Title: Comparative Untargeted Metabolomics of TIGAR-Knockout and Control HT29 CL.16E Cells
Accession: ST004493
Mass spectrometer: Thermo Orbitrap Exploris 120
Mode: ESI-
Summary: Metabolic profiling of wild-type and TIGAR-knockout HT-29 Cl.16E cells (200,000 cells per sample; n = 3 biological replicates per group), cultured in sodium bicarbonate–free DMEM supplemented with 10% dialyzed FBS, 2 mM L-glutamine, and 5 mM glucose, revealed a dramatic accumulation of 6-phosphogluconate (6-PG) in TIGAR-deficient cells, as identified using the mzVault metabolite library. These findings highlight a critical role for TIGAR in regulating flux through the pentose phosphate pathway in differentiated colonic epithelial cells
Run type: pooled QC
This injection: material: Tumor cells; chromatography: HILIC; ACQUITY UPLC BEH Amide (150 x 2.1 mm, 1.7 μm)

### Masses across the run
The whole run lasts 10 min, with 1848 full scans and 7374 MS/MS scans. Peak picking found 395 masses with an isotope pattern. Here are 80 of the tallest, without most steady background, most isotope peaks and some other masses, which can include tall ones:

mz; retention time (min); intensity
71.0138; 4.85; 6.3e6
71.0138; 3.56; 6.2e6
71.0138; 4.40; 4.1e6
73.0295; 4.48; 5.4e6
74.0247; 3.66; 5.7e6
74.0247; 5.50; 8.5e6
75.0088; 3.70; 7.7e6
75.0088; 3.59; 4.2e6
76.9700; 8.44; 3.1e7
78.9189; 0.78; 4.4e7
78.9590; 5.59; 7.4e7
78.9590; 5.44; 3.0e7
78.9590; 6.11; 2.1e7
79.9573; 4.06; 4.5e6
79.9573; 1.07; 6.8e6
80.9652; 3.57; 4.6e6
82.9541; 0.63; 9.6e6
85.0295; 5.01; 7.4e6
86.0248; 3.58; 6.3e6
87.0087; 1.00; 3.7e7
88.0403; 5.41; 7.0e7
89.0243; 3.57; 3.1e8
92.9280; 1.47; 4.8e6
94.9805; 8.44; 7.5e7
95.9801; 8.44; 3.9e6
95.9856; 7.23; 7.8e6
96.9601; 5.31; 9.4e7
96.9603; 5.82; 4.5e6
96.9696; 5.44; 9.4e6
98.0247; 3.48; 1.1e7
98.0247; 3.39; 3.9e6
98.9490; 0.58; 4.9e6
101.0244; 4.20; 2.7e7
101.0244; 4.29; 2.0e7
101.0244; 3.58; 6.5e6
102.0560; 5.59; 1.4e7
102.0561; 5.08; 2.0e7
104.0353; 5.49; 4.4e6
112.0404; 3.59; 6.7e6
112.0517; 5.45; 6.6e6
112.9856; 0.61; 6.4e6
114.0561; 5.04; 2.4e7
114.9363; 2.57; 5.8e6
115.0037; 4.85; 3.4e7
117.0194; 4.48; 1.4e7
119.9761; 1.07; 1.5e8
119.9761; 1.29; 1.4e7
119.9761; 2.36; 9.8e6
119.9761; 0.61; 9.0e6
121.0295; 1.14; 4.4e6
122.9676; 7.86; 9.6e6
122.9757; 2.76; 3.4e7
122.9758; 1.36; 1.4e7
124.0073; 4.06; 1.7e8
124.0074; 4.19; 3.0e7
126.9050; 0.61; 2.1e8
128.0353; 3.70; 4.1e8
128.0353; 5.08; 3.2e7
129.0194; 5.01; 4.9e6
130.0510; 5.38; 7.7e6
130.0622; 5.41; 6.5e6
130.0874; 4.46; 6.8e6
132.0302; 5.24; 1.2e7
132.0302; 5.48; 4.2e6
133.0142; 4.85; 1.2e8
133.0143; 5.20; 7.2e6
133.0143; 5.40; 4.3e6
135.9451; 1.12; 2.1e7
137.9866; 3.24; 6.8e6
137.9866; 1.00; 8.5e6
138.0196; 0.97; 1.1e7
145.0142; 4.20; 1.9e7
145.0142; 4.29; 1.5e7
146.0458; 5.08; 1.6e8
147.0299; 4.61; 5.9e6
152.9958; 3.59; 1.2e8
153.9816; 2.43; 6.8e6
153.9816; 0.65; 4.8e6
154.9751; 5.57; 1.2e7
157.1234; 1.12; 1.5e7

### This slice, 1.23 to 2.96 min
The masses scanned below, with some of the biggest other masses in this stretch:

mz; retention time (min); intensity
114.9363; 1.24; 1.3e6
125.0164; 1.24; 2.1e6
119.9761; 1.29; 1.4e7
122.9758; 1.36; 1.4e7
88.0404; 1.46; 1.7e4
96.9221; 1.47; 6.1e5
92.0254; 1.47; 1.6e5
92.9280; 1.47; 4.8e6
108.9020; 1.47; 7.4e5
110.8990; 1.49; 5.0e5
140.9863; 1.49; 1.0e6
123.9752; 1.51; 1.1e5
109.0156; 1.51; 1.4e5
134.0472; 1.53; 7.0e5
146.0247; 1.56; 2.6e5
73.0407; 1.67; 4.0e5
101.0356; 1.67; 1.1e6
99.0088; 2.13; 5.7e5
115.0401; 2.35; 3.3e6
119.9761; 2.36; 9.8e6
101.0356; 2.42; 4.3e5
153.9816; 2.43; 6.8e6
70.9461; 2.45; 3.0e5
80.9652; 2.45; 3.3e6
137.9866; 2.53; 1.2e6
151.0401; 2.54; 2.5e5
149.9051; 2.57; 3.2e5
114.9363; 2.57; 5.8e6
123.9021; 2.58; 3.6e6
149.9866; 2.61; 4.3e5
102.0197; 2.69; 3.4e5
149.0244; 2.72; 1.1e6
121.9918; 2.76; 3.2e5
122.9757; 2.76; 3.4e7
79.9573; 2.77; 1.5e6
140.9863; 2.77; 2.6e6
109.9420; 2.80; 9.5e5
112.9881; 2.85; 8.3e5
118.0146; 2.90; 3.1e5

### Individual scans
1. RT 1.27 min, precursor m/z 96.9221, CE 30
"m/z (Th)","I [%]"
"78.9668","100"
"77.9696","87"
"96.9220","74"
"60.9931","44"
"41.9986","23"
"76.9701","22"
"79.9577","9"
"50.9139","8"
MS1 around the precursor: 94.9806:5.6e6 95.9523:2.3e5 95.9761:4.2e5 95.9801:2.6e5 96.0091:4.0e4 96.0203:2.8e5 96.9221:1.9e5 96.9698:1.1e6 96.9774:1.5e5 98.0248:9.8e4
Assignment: Reads as inorganic or metal-containing ion. Confidence 0.65. The spectrum may be mixed.

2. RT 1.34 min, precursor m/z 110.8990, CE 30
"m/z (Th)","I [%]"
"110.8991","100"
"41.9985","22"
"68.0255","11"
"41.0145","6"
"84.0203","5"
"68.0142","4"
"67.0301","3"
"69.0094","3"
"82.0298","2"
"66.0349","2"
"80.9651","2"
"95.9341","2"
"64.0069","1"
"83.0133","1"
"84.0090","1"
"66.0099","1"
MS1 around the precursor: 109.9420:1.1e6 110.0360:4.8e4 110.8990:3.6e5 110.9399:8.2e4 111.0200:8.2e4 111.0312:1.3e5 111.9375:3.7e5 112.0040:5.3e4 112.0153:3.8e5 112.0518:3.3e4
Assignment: No confident match or formula. The spectrum may be mixed.

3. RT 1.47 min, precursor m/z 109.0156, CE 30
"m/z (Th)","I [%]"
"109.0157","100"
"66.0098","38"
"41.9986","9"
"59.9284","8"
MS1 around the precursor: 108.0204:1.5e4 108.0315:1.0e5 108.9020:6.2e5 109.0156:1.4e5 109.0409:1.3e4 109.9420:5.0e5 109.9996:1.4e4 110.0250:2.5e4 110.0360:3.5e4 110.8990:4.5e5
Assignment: Ion formula C3HN4O-; adduct and structure open. Confidence 0.98.
Peak formulas, by exact mass: 41.9986: CNO- (C2HN3 lost) | 109.0157: C3HN4O- (precursor)

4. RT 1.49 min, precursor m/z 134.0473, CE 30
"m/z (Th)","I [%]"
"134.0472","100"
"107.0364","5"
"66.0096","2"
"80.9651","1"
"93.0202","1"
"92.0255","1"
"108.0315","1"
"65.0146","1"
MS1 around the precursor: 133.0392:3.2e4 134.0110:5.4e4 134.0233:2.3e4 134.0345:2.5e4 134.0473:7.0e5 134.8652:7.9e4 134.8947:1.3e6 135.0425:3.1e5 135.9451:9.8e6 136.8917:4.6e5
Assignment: C5H4N5-; most likely C5H5N5 as [M-H]-. No structure assigned. Confidence 0.98.
Peak formulas, by exact mass: 65.0146: C3HN2- (C2H3N3 lost) | 92.0255: C4H2N3- (CH2N2 lost) | 107.0364: C4H3N4- (HCN lost) | 134.0472: C5H4N5- (precursor)

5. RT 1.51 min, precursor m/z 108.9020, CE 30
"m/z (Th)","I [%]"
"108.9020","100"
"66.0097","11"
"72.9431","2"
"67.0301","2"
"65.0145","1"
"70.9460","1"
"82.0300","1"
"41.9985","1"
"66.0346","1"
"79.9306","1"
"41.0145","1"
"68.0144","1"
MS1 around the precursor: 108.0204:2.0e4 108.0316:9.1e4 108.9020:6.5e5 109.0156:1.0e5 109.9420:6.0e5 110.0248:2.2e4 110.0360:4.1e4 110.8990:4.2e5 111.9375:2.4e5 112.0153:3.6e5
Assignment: Not annotated.

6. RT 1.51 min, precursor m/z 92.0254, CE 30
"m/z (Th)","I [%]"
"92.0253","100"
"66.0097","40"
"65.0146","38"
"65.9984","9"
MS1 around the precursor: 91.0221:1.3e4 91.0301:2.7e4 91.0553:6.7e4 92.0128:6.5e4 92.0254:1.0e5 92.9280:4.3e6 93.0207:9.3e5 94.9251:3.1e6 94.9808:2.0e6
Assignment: C4H2N3-; most likely C4H3N3 as [M-H]-. No structure assigned. Confidence 0.87.
Peak formulas, by exact mass: 65.0146: C3HN2- (HCN lost) | 92.0253: C4H2N3- (precursor)

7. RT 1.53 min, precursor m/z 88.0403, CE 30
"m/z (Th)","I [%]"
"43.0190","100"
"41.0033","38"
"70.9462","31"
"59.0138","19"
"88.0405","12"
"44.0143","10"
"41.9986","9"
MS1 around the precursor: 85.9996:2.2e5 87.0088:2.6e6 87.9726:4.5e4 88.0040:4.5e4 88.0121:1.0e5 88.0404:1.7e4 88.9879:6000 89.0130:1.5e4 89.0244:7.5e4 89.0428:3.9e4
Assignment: Neutral losses: CH3NO to 43.0190. Low-mass fragments fit 59.0138 C2H3O2-, 43.0190 C2H3O-, 41.0033 C2HO-. The spectrum may be mixed.

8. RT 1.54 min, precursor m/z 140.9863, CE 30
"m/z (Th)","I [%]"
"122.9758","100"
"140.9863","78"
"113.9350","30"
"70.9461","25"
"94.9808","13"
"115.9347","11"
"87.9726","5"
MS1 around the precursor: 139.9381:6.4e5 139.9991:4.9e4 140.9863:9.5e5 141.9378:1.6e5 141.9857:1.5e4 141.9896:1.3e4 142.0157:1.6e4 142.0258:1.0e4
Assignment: Tentative composition C2H5O5S-. Confidence 0.80.
Peak formulas, by exact mass: 94.9808: CH3O3S- (CH2O2 lost) | 122.9758: C2H3O4S- (H2O lost) | 140.9863: C2H5O5S- (precursor)

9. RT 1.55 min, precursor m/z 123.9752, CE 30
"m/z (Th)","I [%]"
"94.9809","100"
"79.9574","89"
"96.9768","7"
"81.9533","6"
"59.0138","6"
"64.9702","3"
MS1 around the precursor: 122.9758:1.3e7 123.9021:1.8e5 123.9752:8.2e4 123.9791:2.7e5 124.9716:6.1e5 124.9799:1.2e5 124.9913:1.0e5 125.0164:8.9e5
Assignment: Reads as inorganic or metal-containing ion. Confidence 0.80. The spectrum may be mixed.

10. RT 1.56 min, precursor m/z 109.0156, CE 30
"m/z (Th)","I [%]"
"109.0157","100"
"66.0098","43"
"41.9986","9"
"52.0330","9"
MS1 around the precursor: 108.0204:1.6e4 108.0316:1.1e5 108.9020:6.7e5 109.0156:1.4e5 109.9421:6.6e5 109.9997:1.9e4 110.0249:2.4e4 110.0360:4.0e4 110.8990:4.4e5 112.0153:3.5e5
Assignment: Ion formula C3HN4O-; adduct and structure open. Confidence 0.98.
Peak formulas, by exact mass: 41.9986: CNO- (C2HN3 lost) | 109.0157: C3HN4O- (precursor)

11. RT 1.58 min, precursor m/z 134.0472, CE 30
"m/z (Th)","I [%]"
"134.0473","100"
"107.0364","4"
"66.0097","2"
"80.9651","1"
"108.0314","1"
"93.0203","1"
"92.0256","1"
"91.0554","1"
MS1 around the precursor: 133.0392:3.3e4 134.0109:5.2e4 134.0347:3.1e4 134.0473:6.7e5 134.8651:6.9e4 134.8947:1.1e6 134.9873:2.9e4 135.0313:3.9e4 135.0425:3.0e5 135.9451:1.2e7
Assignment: C5H4N5-; most likely C5H5N5 as [M-H]-. No structure assigned. Confidence 0.97.
Peak formulas, by exact mass: 92.0256: C4H2N3- (CH2N2 lost) | 107.0364: C4H3N4- (HCN lost) | 134.0473: C5H4N5- (precursor)

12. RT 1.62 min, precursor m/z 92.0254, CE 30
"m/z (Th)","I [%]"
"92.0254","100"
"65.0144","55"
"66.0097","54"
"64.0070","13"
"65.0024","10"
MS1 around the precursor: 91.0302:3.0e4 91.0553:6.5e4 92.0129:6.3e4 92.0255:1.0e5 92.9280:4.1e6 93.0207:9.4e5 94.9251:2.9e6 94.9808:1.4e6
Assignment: C4H2N3-; most likely C4H3N3 as [M-H]-. No structure assigned. Confidence 0.96.
Peak formulas, by exact mass: 64.0070: C3N2-• | 65.0144: C3HN2- (HCN lost) | 92.0254: C4H2N3- (precursor)

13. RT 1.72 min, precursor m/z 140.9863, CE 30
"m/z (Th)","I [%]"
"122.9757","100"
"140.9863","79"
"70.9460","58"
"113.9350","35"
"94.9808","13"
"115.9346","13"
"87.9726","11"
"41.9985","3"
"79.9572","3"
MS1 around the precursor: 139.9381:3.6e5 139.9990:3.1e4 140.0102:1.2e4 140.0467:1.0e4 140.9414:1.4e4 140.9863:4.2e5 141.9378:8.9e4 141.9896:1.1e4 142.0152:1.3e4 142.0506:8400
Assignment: Tentative composition C2H5O5S-.

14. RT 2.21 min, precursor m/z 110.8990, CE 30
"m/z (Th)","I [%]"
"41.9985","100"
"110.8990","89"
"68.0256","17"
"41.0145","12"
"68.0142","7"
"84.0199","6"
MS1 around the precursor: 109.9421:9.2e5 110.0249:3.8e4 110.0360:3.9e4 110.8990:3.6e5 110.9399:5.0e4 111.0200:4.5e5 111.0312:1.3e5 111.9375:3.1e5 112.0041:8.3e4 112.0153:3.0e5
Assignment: No confident match or formula. The spectrum may be mixed.

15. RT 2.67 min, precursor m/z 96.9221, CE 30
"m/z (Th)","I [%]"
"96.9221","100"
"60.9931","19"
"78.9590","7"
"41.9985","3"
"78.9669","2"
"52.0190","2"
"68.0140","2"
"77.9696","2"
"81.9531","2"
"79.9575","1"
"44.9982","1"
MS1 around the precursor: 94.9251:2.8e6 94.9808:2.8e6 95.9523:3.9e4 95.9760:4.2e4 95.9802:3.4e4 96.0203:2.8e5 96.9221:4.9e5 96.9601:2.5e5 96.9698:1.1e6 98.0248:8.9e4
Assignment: No annotation. The spectrum may be mixed.

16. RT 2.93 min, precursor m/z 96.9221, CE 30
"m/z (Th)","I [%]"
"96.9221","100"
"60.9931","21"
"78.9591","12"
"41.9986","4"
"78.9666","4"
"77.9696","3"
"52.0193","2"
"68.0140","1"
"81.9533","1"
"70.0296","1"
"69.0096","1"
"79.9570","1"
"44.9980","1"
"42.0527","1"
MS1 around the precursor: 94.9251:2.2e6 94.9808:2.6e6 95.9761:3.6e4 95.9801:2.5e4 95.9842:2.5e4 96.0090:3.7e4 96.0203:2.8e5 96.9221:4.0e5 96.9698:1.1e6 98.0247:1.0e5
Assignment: Not annotated. The spectrum may be mixed.

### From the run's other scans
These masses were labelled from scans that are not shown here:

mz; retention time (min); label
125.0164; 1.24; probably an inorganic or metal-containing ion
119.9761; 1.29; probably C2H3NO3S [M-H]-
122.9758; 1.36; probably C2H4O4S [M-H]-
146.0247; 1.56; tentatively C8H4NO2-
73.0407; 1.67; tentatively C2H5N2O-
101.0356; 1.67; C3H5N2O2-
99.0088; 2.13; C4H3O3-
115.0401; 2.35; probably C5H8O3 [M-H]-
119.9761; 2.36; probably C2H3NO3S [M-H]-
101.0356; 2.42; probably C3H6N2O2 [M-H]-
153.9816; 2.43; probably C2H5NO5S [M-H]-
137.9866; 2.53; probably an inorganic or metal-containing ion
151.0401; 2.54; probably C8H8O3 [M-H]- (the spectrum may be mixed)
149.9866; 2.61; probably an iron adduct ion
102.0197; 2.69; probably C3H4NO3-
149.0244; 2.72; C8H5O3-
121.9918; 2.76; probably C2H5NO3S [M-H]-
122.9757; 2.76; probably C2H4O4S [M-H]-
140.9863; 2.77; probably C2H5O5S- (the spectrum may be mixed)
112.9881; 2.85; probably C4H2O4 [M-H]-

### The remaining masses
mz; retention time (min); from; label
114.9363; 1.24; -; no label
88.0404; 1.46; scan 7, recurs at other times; no label (perhaps background, or a peak's tail)
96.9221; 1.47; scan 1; probably an inorganic or metal-containing ion
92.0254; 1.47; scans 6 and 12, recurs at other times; probably C4H3N3 [M-H]- (perhaps background, or a peak's tail)
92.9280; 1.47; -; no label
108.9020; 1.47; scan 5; no label
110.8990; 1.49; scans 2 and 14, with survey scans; probably an isotope peak of 108.9020
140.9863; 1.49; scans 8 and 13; tentatively C2H5O5S-
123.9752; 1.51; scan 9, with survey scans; probably an isotope peak of 122.9758
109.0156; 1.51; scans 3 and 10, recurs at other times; C3HN4O- (perhaps background, or a peak's tail)
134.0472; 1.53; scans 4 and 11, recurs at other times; probably C5H5N5 [M-H]- (perhaps background, or a peak's tail)
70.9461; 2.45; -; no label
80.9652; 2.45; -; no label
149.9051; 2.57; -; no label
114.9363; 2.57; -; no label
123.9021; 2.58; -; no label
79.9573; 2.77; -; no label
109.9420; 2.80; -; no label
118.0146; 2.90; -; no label